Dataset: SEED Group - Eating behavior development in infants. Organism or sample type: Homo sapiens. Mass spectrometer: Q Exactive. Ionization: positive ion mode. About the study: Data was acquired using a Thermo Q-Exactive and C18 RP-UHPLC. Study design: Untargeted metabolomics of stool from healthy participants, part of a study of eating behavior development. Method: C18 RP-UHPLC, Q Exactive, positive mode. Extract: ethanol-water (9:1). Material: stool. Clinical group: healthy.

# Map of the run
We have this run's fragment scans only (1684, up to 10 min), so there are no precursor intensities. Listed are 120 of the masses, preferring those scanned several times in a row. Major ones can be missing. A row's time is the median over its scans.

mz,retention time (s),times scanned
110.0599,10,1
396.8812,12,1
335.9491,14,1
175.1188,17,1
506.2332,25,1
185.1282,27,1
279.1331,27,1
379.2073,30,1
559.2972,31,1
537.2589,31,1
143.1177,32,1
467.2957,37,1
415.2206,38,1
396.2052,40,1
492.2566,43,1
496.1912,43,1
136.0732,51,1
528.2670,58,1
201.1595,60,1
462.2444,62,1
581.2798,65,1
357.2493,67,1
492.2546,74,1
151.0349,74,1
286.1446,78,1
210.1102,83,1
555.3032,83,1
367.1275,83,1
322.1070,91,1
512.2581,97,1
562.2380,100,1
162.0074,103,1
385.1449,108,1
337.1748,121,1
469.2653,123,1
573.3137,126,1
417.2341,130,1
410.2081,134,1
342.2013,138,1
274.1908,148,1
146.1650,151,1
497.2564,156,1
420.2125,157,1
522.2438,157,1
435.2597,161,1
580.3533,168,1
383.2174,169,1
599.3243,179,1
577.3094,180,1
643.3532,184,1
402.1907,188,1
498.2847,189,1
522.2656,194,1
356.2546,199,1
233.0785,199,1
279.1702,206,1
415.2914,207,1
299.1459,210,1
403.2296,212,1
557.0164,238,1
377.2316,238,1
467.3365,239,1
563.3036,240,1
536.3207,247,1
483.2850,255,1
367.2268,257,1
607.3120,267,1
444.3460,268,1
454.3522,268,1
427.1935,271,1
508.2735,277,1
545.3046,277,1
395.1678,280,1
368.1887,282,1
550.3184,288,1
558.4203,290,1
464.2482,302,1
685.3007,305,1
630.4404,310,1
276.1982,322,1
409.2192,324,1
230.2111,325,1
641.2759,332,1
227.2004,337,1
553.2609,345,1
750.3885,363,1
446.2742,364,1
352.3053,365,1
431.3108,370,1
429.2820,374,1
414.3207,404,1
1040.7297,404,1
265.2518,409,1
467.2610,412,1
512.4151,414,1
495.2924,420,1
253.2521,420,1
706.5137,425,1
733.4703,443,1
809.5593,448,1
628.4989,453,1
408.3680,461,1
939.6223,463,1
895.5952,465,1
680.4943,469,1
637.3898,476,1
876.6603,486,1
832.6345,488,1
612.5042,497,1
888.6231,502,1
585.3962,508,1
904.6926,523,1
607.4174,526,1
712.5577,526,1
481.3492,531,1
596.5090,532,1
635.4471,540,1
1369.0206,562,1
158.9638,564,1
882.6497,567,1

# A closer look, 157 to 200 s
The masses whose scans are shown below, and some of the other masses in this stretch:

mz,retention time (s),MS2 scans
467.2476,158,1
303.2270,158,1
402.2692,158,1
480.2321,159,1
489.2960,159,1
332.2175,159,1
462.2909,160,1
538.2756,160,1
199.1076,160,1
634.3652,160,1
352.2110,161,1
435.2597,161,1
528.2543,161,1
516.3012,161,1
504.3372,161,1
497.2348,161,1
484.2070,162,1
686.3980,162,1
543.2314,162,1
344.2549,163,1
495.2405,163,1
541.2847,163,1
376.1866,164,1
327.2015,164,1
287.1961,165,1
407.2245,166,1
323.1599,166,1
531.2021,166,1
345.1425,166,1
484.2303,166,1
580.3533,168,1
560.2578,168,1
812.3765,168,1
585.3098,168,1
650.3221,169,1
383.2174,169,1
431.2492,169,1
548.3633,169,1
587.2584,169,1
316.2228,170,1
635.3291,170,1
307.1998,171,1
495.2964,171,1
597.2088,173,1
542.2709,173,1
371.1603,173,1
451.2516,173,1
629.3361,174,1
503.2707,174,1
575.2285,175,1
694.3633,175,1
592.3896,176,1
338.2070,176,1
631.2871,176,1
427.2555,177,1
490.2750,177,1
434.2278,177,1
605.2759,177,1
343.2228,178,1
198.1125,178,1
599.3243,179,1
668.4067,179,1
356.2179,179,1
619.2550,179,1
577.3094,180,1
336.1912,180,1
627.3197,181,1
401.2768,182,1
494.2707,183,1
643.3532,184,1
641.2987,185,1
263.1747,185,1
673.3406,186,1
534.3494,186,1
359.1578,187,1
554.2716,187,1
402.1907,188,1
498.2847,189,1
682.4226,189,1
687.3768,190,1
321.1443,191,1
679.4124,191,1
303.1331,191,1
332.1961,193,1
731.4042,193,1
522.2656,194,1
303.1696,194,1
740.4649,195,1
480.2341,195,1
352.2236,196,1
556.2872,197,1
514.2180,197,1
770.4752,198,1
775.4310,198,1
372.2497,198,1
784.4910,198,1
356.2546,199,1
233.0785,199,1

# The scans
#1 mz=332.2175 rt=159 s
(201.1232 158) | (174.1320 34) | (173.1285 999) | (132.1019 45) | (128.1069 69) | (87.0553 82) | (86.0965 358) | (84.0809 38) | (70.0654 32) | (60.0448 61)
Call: Likely formula C15H29N3O5 ([M+H]+, ion C15H30N3O5+). Confidence 1.00. Likely class: Carboxylic acids and derivatives.
Annotated peaks:
60.0448 = C2H6NO+
86.0965 = C5H12N+
87.0553 = C3H7N2O+
128.1069 = C7H14NO+
132.1019 = C6H14NO2+
173.1285 = C8H17N2O2+ (C7H13NO3 lost)
201.1232 = C9H17N2O3+ (C6H13NO2 lost)
Candidates for C15H29N3O5 [M+H]+, with the chance of each:
Ser-Ile-Ile, CCC(C)C(NC(=O)C(NC(=O)C(N)CO)C(C)CC)C(=O)O, p=0.16
Ser-Ile-Leu, CCC(C)C(NC(=O)C(N)CO)C(=O)NC(CC(C)C)C(=O)O, p=0.10
Ser-Leu-Leu, CC(C)CC(NC(=O)C(CC(C)C)NC(=O)C(N)CO)C(=O)O, p=0.04
Ser-Leu-Ile, CCC(C)C(NC(=O)C(CC(C)C)NC(=O)C(N)CO)C(=O)O, p=0.04
something else, p=0.66

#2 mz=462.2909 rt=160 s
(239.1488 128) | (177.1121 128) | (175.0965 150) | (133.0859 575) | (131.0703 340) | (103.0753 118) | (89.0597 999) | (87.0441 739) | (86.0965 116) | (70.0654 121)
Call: Tentatively OCCOCCOCCOCCOCCOCCOCCOCCOCCOCO or a related isomer (C19H40O11, [M+NH4]+). Confidence 0.51.
Annotated peaks:
87.0441 = C4H7O2+
89.0597 = C4H9O2+
103.0753 = C5H11O2+
131.0703 = C6H11O3+
175.0965 = C8H15O4+
177.1121 = C8H17O4+
239.1488 = C10H23O6+

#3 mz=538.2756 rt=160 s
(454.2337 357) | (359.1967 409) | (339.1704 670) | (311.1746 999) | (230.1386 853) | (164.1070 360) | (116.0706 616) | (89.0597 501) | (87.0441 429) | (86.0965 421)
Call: Likely formula C26H39N3O9 ([M+H]+, ion C26H40N3O9+). Confidence 0.74.
Annotated peaks:
86.0965 = C5H12N+
87.0441 = C4H7O2+
89.0597 = C4H9O2+
116.0706 = C5H10NO2+
164.1070 = C10H14NO+
230.1386 = C11H20NO4+
311.1746 = C19H23N2O2+
359.1967 = C20H27N2O4+ (C6H13NO5 lost)
454.2337 = C25H32N3O5+
Candidates for C26H39N3O9 [M+H]+, with the chance of each:
CC(C)CC(NCC(=O)C(O)C(O)C(O)CO)C(=O)NC(Cc1ccccc1)C(=O)N1CCCC1C(=O)O (in silico), p=0.10
something else, p=0.90

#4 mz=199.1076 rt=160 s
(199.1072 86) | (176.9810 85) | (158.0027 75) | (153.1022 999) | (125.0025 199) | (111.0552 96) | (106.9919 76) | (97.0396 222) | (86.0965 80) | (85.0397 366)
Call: Likely formula C9H14N2O3 ([M+H]+, ion C9H15N2O3+). Confidence 0.84. Likely class: Carboxylic acids and derivatives.
Annotated peaks:
85.0397 = C3H5N2O+ (C6H10O2 lost)
86.0965 = C5H12N+ (C4H3NO3 lost)
97.0396 = C4H5N2O+ (C5H10O2 lost)
111.0552 = C5H7N2O+ (C4H8O2 lost)
153.1022 = C8H13N2O+ (CH2O2 lost)
199.1072 = C9H15N2O3+ (precursor)

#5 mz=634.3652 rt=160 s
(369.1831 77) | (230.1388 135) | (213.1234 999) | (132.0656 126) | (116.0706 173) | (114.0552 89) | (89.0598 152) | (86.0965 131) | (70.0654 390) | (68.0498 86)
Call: Best ion formula, uncertain: C29H48N9O7+. Confidence 0.58.
Annotated peaks:
68.0498 = C4H6N+
70.0654 = C4H8N+
86.0965 = C5H12N+
114.0552 = C5H8NO2+
116.0706 = C5H10NO2+
132.0656 = C5H10NO3+
213.1234 = C10H17N2O3+
Candidates for C29H47N9O7 [M+H]+, with the chance of each:
CC(O)C(NC(=O)Cc1ccc(N)cc1)C(=O)NC(CCCCN)C(=O)N1CCCC1C(=O)NC(CCCN=C(N)N)C(=O)O, p=0.38
CC(NC(=O)C1CCCN1C(=O)C(N)CCCN=C(N)N)C(=O)N1CCCC1C(=O)N1CCCC1C(=O)N1CCCC1C(=O)O, p=0.03
something else, p=0.59

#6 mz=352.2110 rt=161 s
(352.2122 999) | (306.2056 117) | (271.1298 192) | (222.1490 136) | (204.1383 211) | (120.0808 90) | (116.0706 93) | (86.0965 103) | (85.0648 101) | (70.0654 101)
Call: Best ion formula, uncertain: C19H30NO5+. This scan alone may not settle the call. Confidence 0.64.
Annotated peaks:
70.0654 = C4H8N+
85.0648 = C5H9O+
86.0965 = C5H12N+
116.0706 = C5H10NO2+
120.0808 = C8H10N+
204.1383 = C13H18NO+ (C6H12O4 lost)
222.1490 = C13H20NO2+ (C6H10O3 lost)
306.2056 = C18H28NO3+ (CH2O2 lost)
352.2122 = C19H30NO5+ (precursor)

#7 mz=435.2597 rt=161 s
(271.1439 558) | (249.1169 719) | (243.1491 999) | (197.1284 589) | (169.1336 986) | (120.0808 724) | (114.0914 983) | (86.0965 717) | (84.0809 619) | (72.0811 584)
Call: Likely formula C22H34N4O5 ([M+H]+, ion C22H35N4O5+). Confidence 0.92.
Annotated peaks:
72.0811 = C4H10N+
84.0809 = C5H10N+
86.0965 = C5H12N+
114.0914 = C6H12NO+
120.0808 = C8H10N+
169.1336 = C9H17N2O+
197.1284 = C10H17N2O2+
243.1491 = C15H19N2O+ (C7H16N2O4 lost)
271.1439 = C16H19N2O2+ (C6H16N2O3 lost)

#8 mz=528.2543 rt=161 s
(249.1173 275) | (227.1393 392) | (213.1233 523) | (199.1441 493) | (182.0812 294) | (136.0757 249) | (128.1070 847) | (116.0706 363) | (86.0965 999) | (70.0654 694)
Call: Low-mass fragments fit 136.0757 C8H10NO+, 128.1070 C7H14NO+, 116.0706 C5H10NO2+, 86.0965 C5H12N+, 70.0654 C4H8N+. Commonly read as 136.0757 (tyrosine immonium), 86.0965 (leucine or isoleucine immonium), 70.0654 (proline immonium), though other structures fit. Tentative formulas, best first: C24H38N3O10+, score 0.44. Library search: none.

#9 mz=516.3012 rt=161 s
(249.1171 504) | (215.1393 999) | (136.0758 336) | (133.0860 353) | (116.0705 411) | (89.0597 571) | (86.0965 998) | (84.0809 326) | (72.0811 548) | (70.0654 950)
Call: Composition C22H46NO12+; not identified further. This scan alone may not settle the call. Confidence 0.95.
Annotated peaks:
89.0597 = C4H9O2+

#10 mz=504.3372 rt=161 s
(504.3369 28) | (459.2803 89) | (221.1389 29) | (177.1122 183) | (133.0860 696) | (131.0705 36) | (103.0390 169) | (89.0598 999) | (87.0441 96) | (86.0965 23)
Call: Tentatively CCOCCOCCOCCOCCOCCOCCOCCOCCOCCOCCO (C22H46O11, [M+NH4]+). Confidence 0.63. Likely class: Organooxygen compounds.
Annotated peaks:
87.0441 = C4H7O2+
89.0598 = C4H9O2+
103.0390 = C4H7O3+
177.1122 = C8H17O4+
459.2803 = C20H43O11+ (C2H7N lost)
504.3369 = C22H50NO11+ (precursor)
Candidates for C22H46O11 [M+NH4]+, with the chance of each:
CCOCCOCCOCCOCCOCCOCCOCCOCCOCCOCCO, p=0.63
OCCOCCOCCOCCOCCCCOCCOCCOCCOCCOCCO, p=0.03
something else, p=0.34

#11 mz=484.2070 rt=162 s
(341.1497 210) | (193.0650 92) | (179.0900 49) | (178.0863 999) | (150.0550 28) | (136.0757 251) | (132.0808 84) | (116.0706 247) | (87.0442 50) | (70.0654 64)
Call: Likely formula C25H29N3O7 ([M+H]+, ion C25H30N3O7+). Confidence 0.98. Likely class: Carboxylic acids and derivatives.
Annotated peaks:
70.0654 = C4H8N+
87.0442 = C4H7O2+
116.0706 = C5H10NO2+
132.0808 = C9H10N+
136.0757 = C8H10NO+
178.0863 = C10H12NO2+
193.0650 = C14H9O+
341.1497 = C19H21N2O4+ (C6H9NO3 lost)

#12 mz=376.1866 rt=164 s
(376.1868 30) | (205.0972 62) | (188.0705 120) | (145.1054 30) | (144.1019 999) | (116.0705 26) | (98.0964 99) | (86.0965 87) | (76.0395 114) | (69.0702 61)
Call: Likely formula C19H25N3O5 ([M+H]+, ion C19H26N3O5+). Confidence 0.99. Likely class: Carboxylic acids and derivatives.
Annotated peaks:
69.0702 = C5H9+
76.0395 = C2H6NO2+
86.0965 = C5H12N+
98.0964 = C6H12N+
144.1019 = C7H14NO2+
188.0705 = C11H10NO2+ (C8H16N2O3 lost)
205.0972 = C11H13N2O2+ (C8H13NO3 lost)
376.1868 = C19H26N3O5+ (precursor)
Candidates for C19H25N3O5 [M+H]+, with the chance of each:
CCC(C)C(NCC(=O)O)C(=O)NC(Cc1c[nH]c2ccccc12)C(=O)O (in silico), p=0.12
something else, p=0.88

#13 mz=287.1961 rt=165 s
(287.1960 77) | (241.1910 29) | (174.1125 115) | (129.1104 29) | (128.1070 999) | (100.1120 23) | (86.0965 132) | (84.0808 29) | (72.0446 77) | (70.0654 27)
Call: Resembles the [M+H]+ spectrum of ValylIsoleucine (CCC(C)C(NC(=O)C(N)C(C)C)C(=O)O, m/z 231.1703); the precursor differs by +C3H4O. So [M+H]+ of C14H26N2O4. Treat the relationship as a lead only.
Annotated peaks:
70.0654 = C4H8N+
84.0808 = C5H10N+
86.0965 = C5H12N+
128.1070 = C7H14NO+ (C7H13NO3 lost)
241.1910 = C13H25N2O2+ (CH2O2 lost)
287.1960 = C14H27N2O4+ (precursor)

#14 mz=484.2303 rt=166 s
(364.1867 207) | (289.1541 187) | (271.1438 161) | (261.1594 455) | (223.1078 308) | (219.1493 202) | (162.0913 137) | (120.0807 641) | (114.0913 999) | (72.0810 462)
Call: Likely formula C22H33N3O9 ([M+H]+, ion C22H34N3O9+). Confidence 0.90.
Annotated peaks:
72.0810 = C4H10N+
114.0913 = C6H12NO+
120.0807 = C8H10N+
162.0913 = C10H12NO+
219.1493 = C13H19N2O+
223.1078 = C11H15N2O3+
261.1594 = C15H21N2O2+
271.1438 = C16H19N2O2+
289.1541 = C16H21N2O3+ (C6H13NO6 lost)
364.1867 = C18H26N3O5+ (C4H8O4 lost)
Candidates for C22H33N3O9 [M+H]+, with the chance of each:
CC(C)C(NC1OC(CO)C(O)C(O)C1O)C(=O)NC(Cc1ccccc1)C(=O)NCC(=O)O (in silico), p=0.13
something else, p=0.87

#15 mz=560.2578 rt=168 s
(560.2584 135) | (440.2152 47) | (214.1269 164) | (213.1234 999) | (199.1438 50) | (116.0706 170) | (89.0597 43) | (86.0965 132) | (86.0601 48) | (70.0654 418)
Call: Best ion formula, uncertain: C26H39N3NaO9+. Another ion of the same compound would help confirm this. Confidence 0.69.
Annotated peaks:
70.0654 = C4H8N+
86.0601 = C4H8NO+
86.0965 = C5H12N+
89.0597 = C4H9O2+
116.0706 = C5H10NO2+
199.1438 = C10H19N2O2+
213.1234 = C10H17N2O3+
440.2152 = C22H31N3NaO5+ (C4H8O4 lost)
560.2584 = C26H39N3NaO9+ (precursor)

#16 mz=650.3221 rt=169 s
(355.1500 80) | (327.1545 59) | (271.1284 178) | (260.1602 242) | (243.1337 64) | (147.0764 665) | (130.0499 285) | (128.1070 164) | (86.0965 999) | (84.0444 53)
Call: Likely formula C27H47N5O13 ([M+H]+, ion C27H48N5O13+). Confidence 0.97. Likely class: Carboxylic acids and derivatives.
Annotated peaks:
84.0444 = C4H6NO+
86.0965 = C5H12N+
128.1070 = C7H14NO+
130.0499 = C5H8NO3+
147.0764 = C5H11N2O3+
243.1337 = C11H19N2O4+
260.1602 = C11H22N3O4+
271.1284 = C12H19N2O5+
327.1545 = C15H23N2O6+
355.1500 = C16H23N2O7+

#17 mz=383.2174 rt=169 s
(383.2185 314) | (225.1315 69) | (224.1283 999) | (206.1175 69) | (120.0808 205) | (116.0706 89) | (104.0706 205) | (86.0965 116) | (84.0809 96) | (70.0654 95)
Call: Likely formula C19H30N2O6 ([M+H]+, ion C19H31N2O6+). Confidence 0.89. Likely class: Carboxylic acids and derivatives.
Annotated peaks:
70.0654 = C4H8N+
84.0809 = C5H10N+
86.0965 = C5H12N+
104.0706 = C4H10NO2+
116.0706 = C5H10NO2+
120.0808 = C8H10N+
206.1175 = C12H16NO2+ (C7H15NO4 lost)
224.1283 = C12H18NO3+ (C7H13NO3 lost)
383.2185 = C19H31N2O6+ (precursor)
Candidates for C19H30N2O6 [M+H]+, with the chance of each:
CC(C)CC(NC(=O)C(Cc1ccccc1)NCC(O)C(O)CO)C(=O)O (in silico), p=0.14
CCC(C)C(NC(=O)C(Cc1ccccc1)NCC(O)C(O)CO)C(=O)O (in silico), p=0.03
something else, p=0.83

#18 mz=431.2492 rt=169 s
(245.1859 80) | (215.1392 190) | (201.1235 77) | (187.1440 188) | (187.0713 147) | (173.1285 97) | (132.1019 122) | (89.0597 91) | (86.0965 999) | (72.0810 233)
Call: Likely formula C19H34N4O7 ([M+H]+, ion C19H35N4O7+). Confidence 0.90.
Annotated peaks:
72.0810 = C4H10N+
86.0965 = C5H12N+
89.0597 = C4H9O2+
132.1019 = C6H14NO2+
173.1285 = C8H17N2O2+
187.0713 = C7H11N2O4+
187.1440 = C9H19N2O2+
201.1235 = C9H17N2O3+
215.1392 = C10H19N2O3+
245.1859 = C12H25N2O3+ (C7H10N2O4 lost)

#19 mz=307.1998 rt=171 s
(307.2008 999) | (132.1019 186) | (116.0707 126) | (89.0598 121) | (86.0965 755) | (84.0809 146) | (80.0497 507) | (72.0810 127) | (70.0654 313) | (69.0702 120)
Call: Best ion formula, uncertain: C17H27N2O3+. The call may need more than this one scan. Confidence 0.53.
Annotated peaks:
69.0702 = C5H9+
70.0654 = C4H8N+
72.0810 = C4H10N+
80.0497 = C5H6N+
84.0809 = C5H10N+
86.0965 = C5H12N+
116.0707 = C5H10NO2+ (C12H17NO lost)
132.1019 = C6H14NO2+ (C11H13NO lost)
307.2008 = C17H27N2O3+ (precursor)

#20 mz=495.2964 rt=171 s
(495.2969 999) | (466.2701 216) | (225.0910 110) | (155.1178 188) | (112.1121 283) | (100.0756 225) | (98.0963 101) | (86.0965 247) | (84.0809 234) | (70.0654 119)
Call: Composition C28H39N4O4+; not identified further. Confidence 0.90.
Annotated peaks:
70.0654 = C4H8N+
84.0809 = C5H10N+
86.0965 = C5H12N+
98.0963 = C6H12N+
100.0756 = C5H10NO+
112.1121 = C7H14N+
155.1178 = C8H15N2O+
225.0910 = C15H13O2+
466.2701 = C27H36N3O4+ (CH3N lost)
495.2969 = C28H39N4O4+ (precursor)

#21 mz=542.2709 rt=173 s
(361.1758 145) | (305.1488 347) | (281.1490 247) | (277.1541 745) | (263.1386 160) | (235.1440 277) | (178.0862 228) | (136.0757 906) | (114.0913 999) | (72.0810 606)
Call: Likely formula C25H39N3O10 ([M+H]+, ion C25H40N3O10+). Confidence 0.90.
Annotated peaks:
72.0810 = C4H10N+
114.0913 = C6H12NO+
136.0757 = C8H10NO+
178.0862 = C10H12NO2+
235.1440 = C13H19N2O2+
263.1386 = C14H19N2O3+
277.1541 = C15H21N2O3+
281.1490 = C14H21N2O4+
305.1488 = C16H21N2O4+
361.1758 = C19H25N2O5+ (C6H15NO5 lost)
Candidates for C25H39N3O10 [M+H]+, with the chance of each:
CC(C)C(NC(=O)C(Cc1ccc(O)cc1)NC(=O)C(NC1OC(CO)C(O)C(O)C1O)C(C)C)C(=O)O (in silico), p=0.15
something else, p=0.85

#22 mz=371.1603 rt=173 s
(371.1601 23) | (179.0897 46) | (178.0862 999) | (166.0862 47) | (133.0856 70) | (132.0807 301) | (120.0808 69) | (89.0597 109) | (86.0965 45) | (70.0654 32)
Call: Best ion formula, uncertain: C20H23N2O5+. Another ion of the same compound would help confirm this. Confidence 0.56.
Annotated peaks:
86.0965 = C5H12N+
120.0808 = C8H10N+
132.0807 = C9H10N+
166.0862 = C9H12NO2+
178.0862 = C10H12NO2+ (C10H11NO3 lost)
371.1601 = C20H23N2O5+ (precursor)

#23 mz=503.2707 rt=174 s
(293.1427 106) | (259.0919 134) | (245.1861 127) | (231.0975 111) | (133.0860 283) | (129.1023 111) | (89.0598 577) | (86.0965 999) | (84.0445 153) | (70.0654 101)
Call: Likely formula C22H38N4O9 ([M+H]+, ion C22H39N4O9+). Confidence 0.93. Likely class: Polypeptides.
Annotated peaks:
70.0654 = C4H8N+
84.0445 = C4H6NO+
86.0965 = C5H12N+
89.0598 = C4H9O2+
129.1023 = C6H13N2O+
231.0975 = C9H15N2O5+
245.1861 = C12H25N2O3+
259.0919 = C10H15N2O6+

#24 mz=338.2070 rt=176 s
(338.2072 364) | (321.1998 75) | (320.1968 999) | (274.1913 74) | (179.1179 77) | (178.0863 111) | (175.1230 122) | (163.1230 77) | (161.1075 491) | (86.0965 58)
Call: Likely formula C17H27N3O4 ([M+H]+, ion C17H28N3O4+). Confidence 0.84. Likely class: Carboxylic acids and derivatives.
Annotated peaks:
86.0965 = C5H12N+
161.1075 = C10H13N2+ (C7H15NO4 lost)
163.1230 = C10H15N2+ (C7H13NO4 lost)
175.1230 = C11H15N2+ (C6H13NO4 lost)
178.0863 = C10H12NO2+ (C7H16N2O2 lost)
179.1179 = C10H15N2O+ (C7H13NO3 lost)
274.1913 = C16H24N3O+ (CH2O2 + H2O lost)
320.1968 = C17H26N3O3+ (H2O lost)
338.2072 = C17H28N3O4+ (precursor)

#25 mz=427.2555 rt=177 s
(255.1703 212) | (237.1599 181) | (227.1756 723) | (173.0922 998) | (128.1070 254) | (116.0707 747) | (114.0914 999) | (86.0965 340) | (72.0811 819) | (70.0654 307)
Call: Likely formula C20H34N4O6 ([M+H]+, ion C20H35N4O6+). Confidence 0.99. Likely class: Polypeptides.
Annotated peaks:
70.0654 = C4H8N+
72.0811 = C4H10N+
86.0965 = C5H12N+
114.0914 = C6H12NO+
116.0707 = C5H10NO2+
128.1070 = C7H14NO+
173.0922 = C7H13N2O3+
227.1756 = C12H23N2O2+
237.1599 = C13H21N2O2+ (C7H14N2O4 lost)
255.1703 = C13H23N2O3+ (C7H12N2O3 lost)

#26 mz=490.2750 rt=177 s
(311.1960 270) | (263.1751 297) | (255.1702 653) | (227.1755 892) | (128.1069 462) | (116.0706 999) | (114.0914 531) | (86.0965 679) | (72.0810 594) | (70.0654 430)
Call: Likely formula C22H39N3O9 ([M+H]+, ion C22H40N3O9+). Confidence 0.92. Likely class: Carboxylic acids and derivatives.
Annotated peaks:
70.0654 = C4H8N+
72.0810 = C4H10N+
86.0965 = C5H12N+
114.0914 = C6H12NO+
116.0706 = C5H10NO2+
128.1069 = C7H14NO+
227.1755 = C12H23N2O2+
255.1702 = C13H23N2O3+
263.1751 = C15H23N2O2+
311.1960 = C16H27N2O4+ (C6H13NO5 lost)

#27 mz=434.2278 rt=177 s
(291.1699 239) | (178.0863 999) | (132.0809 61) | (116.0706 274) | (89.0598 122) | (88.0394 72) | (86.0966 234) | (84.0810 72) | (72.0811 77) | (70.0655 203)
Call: Likely formula C22H31N3O6 ([M+H]+, ion C22H32N3O6+). Confidence 0.93.
Annotated peaks:
70.0655 = C4H8N+
72.0811 = C4H10N+
84.0810 = C5H10N+
86.0966 = C5H12N+
88.0394 = C3H6NO2+
116.0706 = C5H10NO2+
132.0809 = C9H10N+
178.0863 = C10H12NO2+
291.1699 = C16H23N2O3+ (C6H9NO3 lost)

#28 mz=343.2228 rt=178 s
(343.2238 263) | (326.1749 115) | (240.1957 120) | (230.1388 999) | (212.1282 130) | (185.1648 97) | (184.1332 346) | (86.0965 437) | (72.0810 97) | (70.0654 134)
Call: Likely formula C17H30N2O5 ([M+H]+, ion C17H31N2O5+). Confidence 0.77. Likely class: Carboxylic acids and derivatives.
Annotated peaks:
70.0654 = C4H8N+
72.0810 = C4H10N+
86.0965 = C5H12N+
184.1332 = C10H18NO2+ (C7H13NO3 lost)
185.1648 = C10H21N2O+ (C7H10O4 lost)
212.1282 = C11H18NO3+ (C6H13NO2 lost)
230.1388 = C11H20NO4+ (C6H11NO lost)
240.1957 = C14H26NO2+ (C3H5NO3 lost)
343.2238 = C17H31N2O5+ (precursor)

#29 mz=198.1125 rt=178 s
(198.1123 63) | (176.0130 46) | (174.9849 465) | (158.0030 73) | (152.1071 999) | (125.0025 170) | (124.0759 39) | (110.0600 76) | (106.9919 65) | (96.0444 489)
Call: Best ion formula, uncertain: C10H16NO3+. Confidence 0.62.
Annotated peaks:
96.0444 = C5H6NO+ (C5H10O2 lost)
110.0600 = C6H8NO+ (C4H8O2 lost)
152.1071 = C9H14NO+ (CH2O2 lost)
198.1123 = C10H16NO3+ (precursor)

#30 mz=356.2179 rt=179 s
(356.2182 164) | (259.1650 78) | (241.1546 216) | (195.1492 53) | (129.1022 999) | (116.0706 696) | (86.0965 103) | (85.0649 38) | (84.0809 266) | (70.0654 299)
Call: Likely formula C17H29N3O5 ([M+H]+, ion C17H30N3O5+). Confidence 1.00. Likely class: Carboxylic acids and derivatives.
Annotated peaks:
70.0654 = C4H8N+
84.0809 = C5H10N+
86.0965 = C5H12N+
116.0706 = C5H10NO2+
129.1022 = C6H13N2O+
195.1492 = C11H19N2O+ (C6H11NO4 lost)
241.1546 = C12H21N2O3+ (C5H9NO2 lost)
259.1650 = C12H23N2O4+ (C5H7NO lost)
356.2182 = C17H30N3O5+ (precursor)

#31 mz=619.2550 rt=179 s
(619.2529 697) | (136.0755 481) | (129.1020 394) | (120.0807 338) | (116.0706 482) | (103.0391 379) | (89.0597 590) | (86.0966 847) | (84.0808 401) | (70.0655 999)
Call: Low-mass fragments fit 120.0807 C8H10N+, 116.0706 C5H10NO2+, 103.0391 C4H7O3+, 89.0597 C4H9O2+, 86.0966 C5H12N+, 84.0808 C5H10N+, 70.0655 C4H8N+. Commonly read as 120.0807 (phenylalanine immonium), 89.0597 (polyethylene glycol unit), 86.0966 (leucine or isoleucine immonium), though other structures fit. Tentative formulas, best first: C23H43N2O17+, score 0.46. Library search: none.

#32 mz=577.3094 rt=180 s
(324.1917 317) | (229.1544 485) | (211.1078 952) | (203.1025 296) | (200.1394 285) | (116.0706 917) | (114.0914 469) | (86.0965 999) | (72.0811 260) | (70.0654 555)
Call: Low-mass fragments fit 116.0706 C5H10NO2+, 114.0914 C6H12NO+, 86.0965 C5H12N+, 72.0811 C4H10N+, 70.0654 C4H8N+. Commonly read as 86.0965 (leucine or isoleucine immonium), 70.0654 (proline immonium), though other structures fit. No formula scored well. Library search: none.

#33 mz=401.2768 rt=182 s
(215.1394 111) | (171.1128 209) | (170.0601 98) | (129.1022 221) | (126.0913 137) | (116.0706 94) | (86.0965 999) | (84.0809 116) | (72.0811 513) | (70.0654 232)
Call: Likely formula C19H36N4O5 ([M+H]+, ion C19H37N4O5+). Confidence 0.97. Likely class: Polypeptides.
Annotated peaks:
70.0654 = C4H8N+
72.0811 = C4H10N+
84.0809 = C5H10N+
86.0965 = C5H12N+
116.0706 = C5H10NO2+
126.0913 = C7H12NO+
129.1022 = C6H13N2O+
170.0601 = C11H8NO+
171.1128 = C8H15N2O2+
215.1394 = C10H19N2O3+ (C9H18N2O2 lost)

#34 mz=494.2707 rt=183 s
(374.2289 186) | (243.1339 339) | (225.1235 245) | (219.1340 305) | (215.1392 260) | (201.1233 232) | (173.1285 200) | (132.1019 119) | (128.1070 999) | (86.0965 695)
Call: Likely formula C21H39N3O10 ([M+H]+, ion C21H40N3O10+). Confidence 0.98.
Annotated peaks:
86.0965 = C5H12N+
128.1070 = C7H14NO+
132.1019 = C6H14NO2+
173.1285 = C8H17N2O2+
201.1233 = C9H17N2O3+
215.1392 = C10H19N2O3+
219.1340 = C9H19N2O4+
225.1235 = C11H17N2O3+
243.1339 = C11H19N2O4+
374.2289 = C17H32N3O6+ (C4H8O4 lost)

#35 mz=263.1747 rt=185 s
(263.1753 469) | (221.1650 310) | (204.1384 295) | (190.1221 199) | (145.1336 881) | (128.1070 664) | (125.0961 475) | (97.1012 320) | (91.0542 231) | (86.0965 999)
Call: Composition C15H23N2O2+; not identified further. Confidence 0.97. Likely class: Benzene and substituted derivatives.
Annotated peaks:
86.0965 = C5H12N+ (C10H11NO2 lost)
91.0542 = C7H7+ (C8H16N2O2 lost)
97.1012 = C7H13+ (C8H10N2O2 lost)
125.0961 = C8H13O+ (C7H10N2O lost)
128.1070 = C7H14NO+ (C8H9NO lost)
145.1336 = C7H17N2O+ (C8H6O lost)
190.1221 = C12H16NO+ (C3H7NO lost)
204.1384 = C13H18NO+ (C2H5NO lost)
221.1650 = C13H21N2O+ (C2H2O lost)
263.1753 = C15H23N2O2+ (precursor)

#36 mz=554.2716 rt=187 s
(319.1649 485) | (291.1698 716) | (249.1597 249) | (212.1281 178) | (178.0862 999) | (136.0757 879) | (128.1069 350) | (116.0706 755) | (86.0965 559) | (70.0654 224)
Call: Likely formula C26H39N3O10 ([M+H]+, ion C26H40N3O10+). Confidence 0.93. Likely class: Carboxylic acids and derivatives.
Annotated peaks:
70.0654 = C4H8N+
86.0965 = C5H12N+
116.0706 = C5H10NO2+
128.1069 = C7H14NO+
136.0757 = C8H10NO+
178.0862 = C10H12NO2+
212.1281 = C11H18NO3+
249.1597 = C14H21N2O2+
291.1698 = C16H23N2O3+
319.1649 = C17H23N2O4+

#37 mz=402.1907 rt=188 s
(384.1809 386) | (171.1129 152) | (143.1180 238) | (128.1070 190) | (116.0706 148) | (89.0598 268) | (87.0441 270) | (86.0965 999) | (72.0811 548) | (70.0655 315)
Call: Best ion formula, uncertain: C22H28NO6+. Confidence 0.57.
Annotated peaks:
70.0655 = C4H8N+
72.0811 = C4H10N+
86.0965 = C5H12N+
87.0441 = C4H7O2+
116.0706 = C5H10NO2+
128.1070 = C7H14NO+
384.1809 = C22H26NO5+ (H2O lost)

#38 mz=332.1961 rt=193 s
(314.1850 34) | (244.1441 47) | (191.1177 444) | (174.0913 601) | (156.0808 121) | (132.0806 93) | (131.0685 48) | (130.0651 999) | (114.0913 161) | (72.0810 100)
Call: Likely formula C18H25N3O3 ([M+H]+, ion C18H26N3O3+). Confidence 0.98. Likely class: Carboxylic acids and derivatives.
Annotated peaks:
72.0810 = C4H10N+
114.0913 = C6H12NO+
130.0651 = C9H8N+
132.0806 = C9H10N+
156.0808 = C11H10N+ (C7H16N2O3 lost)
174.0913 = C11H12NO+ (C7H14N2O2 lost)
191.1177 = C11H15N2O+ (C7H11NO2 lost)
244.1441 = C14H18N3O+ (C4H8O2 lost)
Candidates for C18H25N3O3 [M+H]+, with the chance of each:
CC(=O)NC(C(=O)NC(CO)Cc1c[nH]c2ccccc12)C(C)C (in silico), p=0.19
something else, p=0.81

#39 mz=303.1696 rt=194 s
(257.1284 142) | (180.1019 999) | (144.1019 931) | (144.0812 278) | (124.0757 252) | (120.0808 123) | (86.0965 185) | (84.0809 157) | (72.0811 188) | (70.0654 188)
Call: Best ion formula, uncertain: C17H23N2O3+. Confidence 0.51.
Annotated peaks:
70.0654 = C4H8N+
72.0811 = C4H10N+
84.0809 = C5H10N+
86.0965 = C5H12N+
120.0808 = C8H10N+ (C9H13NO3 lost)
124.0757 = C7H10NO+ (C10H13NO2 lost)
144.0812 = C10H10N+ (C7H13NO3 lost)
144.1019 = C7H14NO2+ (C10H9NO lost)
180.1019 = C10H14NO2+ (C7H9NO lost)
257.1284 = C15H17N2O2+ (C2H6O lost)

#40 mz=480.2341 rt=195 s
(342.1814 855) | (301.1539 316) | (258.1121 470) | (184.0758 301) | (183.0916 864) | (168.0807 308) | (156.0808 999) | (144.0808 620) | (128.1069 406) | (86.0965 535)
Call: Low-mass fragments fit 156.0808 C11H10N+, 144.0808 C10H10N+, 128.1069 C7H14NO+, 86.0965 C5H12N+. Tentative formulas, best first: C23H34N3O8+, score 0.14. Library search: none.

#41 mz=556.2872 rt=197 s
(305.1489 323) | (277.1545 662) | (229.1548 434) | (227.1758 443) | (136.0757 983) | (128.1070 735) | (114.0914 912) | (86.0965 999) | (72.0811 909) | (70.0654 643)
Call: Low-mass fragments fit 136.0757 C8H10NO+, 128.1070 C7H14NO+, 114.0914 C6H12NO+, 86.0965 C5H12N+, 72.0811 C4H10N+, 70.0654 C4H8N+. Commonly read as 136.0757 (tyrosine immonium), 86.0965 (leucine or isoleucine immonium), 70.0654 (proline immonium), though other structures fit. No formula scored well. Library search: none.

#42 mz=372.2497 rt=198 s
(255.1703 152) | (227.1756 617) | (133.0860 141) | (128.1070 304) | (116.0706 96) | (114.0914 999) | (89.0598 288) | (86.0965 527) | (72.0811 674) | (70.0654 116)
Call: Likely formula C18H33N3O5 ([M+H]+, ion C18H34N3O5+). Confidence 0.94.
Annotated peaks:
70.0654 = C4H8N+
72.0811 = C4H10N+
86.0965 = C5H12N+
114.0914 = C6H12NO+
116.0706 = C5H10NO2+
128.1070 = C7H14NO+
227.1756 = C12H23N2O2+ (C6H11NO3 lost)
255.1703 = C13H23N2O3+ (C5H11NO2 lost)

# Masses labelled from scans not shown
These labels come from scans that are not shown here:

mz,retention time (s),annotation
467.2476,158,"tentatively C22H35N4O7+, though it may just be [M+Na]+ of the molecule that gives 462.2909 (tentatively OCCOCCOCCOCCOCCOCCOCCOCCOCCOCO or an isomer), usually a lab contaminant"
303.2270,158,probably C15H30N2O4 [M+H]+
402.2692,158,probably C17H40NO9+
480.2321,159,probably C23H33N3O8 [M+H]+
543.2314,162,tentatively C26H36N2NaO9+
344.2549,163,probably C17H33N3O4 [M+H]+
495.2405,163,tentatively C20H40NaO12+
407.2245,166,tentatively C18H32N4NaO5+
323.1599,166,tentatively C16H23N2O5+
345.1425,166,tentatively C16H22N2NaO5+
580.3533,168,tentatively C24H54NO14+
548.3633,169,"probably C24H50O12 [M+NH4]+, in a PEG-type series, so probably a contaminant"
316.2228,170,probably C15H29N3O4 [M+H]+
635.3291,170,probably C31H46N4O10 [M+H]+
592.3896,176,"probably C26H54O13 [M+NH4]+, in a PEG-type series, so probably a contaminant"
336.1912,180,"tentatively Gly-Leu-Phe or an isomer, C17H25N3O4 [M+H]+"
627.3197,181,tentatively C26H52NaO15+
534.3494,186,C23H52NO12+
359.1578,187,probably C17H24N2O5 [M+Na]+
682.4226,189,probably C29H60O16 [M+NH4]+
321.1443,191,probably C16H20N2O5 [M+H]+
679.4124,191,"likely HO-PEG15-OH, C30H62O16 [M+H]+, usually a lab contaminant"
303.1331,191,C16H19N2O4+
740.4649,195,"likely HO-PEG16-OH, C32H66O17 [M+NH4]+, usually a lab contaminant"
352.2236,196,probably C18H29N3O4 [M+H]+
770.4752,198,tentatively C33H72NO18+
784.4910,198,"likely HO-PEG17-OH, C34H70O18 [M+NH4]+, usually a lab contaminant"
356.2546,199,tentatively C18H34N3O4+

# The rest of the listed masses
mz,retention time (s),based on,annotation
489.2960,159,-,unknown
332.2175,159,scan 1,probably C15H29N3O5 [M+H]+
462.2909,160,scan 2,"tentatively OCCOCCOCCOCCOCCOCCOCCOCCOCCOCO or an isomer, C19H40O11 [M+NH4]+, usually a lab contaminant"
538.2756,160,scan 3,probably C26H39N3O9 [M+H]+
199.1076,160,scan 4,probably C9H14N2O3 [M+H]+
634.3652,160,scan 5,tentatively C29H48N9O7+
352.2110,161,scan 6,tentatively C19H30NO5+
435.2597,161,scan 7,probably C22H34N4O5 [M+H]+
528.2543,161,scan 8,unknown
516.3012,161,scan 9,probably C22H46NO12+
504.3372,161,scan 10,"tentatively CCOCCOCCOCCOCCOCCOCCOCCOCCOCCOCCO, C22H46O11 [M+NH4]+, usually a lab contaminant"
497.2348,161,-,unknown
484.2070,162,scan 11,probably C25H29N3O7 [M+H]+
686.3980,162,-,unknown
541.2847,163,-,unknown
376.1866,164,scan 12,probably C19H25N3O5 [M+H]+
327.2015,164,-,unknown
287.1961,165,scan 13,probably C14H26N2O4 [M+H]+
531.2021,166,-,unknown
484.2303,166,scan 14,probably C22H33N3O9 [M+H]+
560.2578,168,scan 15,tentatively C26H39N3NaO9+
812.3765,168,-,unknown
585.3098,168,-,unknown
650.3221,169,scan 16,probably C27H47N5O13 [M+H]+
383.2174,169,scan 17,probably C19H30N2O6 [M+H]+
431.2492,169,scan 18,probably C19H34N4O7 [M+H]+
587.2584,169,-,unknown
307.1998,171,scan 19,tentatively C17H27N2O3+
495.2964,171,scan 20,C28H39N4O4+
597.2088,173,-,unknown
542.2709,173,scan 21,probably C25H39N3O10 [M+H]+
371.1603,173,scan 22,tentatively C20H23N2O5+
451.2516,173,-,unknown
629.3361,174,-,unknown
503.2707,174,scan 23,probably C22H38N4O9 [M+H]+
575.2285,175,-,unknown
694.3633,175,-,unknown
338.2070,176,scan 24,probably C17H27N3O4 [M+H]+
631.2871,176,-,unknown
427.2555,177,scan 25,probably C20H34N4O6 [M+H]+
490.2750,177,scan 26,probably C22H39N3O9 [M+H]+
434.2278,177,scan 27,probably C22H31N3O6 [M+H]+
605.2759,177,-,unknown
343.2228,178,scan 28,probably C17H30N2O5 [M+H]+
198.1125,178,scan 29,tentatively C10H16NO3+
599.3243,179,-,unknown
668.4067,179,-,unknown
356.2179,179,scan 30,probably C17H29N3O5 [M+H]+
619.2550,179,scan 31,unknown
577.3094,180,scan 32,unknown
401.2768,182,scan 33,probably C19H36N4O5 [M+H]+
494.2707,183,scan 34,probably C21H39N3O10 [M+H]+
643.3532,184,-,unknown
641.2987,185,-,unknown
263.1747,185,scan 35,C15H23N2O2+
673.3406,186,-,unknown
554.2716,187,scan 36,probably C26H39N3O10 [M+H]+
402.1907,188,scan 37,tentatively C22H28NO6+
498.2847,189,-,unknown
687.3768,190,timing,probably [M+Na]+ of the molecule that gives 682.4226 (C29H60O16)
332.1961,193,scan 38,probably C18H25N3O3 [M+H]+
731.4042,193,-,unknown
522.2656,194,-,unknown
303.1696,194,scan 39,tentatively C17H23N2O3+
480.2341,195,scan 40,unknown
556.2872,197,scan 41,unknown
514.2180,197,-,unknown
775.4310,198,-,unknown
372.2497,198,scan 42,probably C18H33N3O5 [M+H]+
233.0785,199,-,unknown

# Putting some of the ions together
- At 189 s, 2 masses probably come from one molecule, C29H60O16: 682.4226 [M+NH4]+ and 687.3768 [M+Na]+.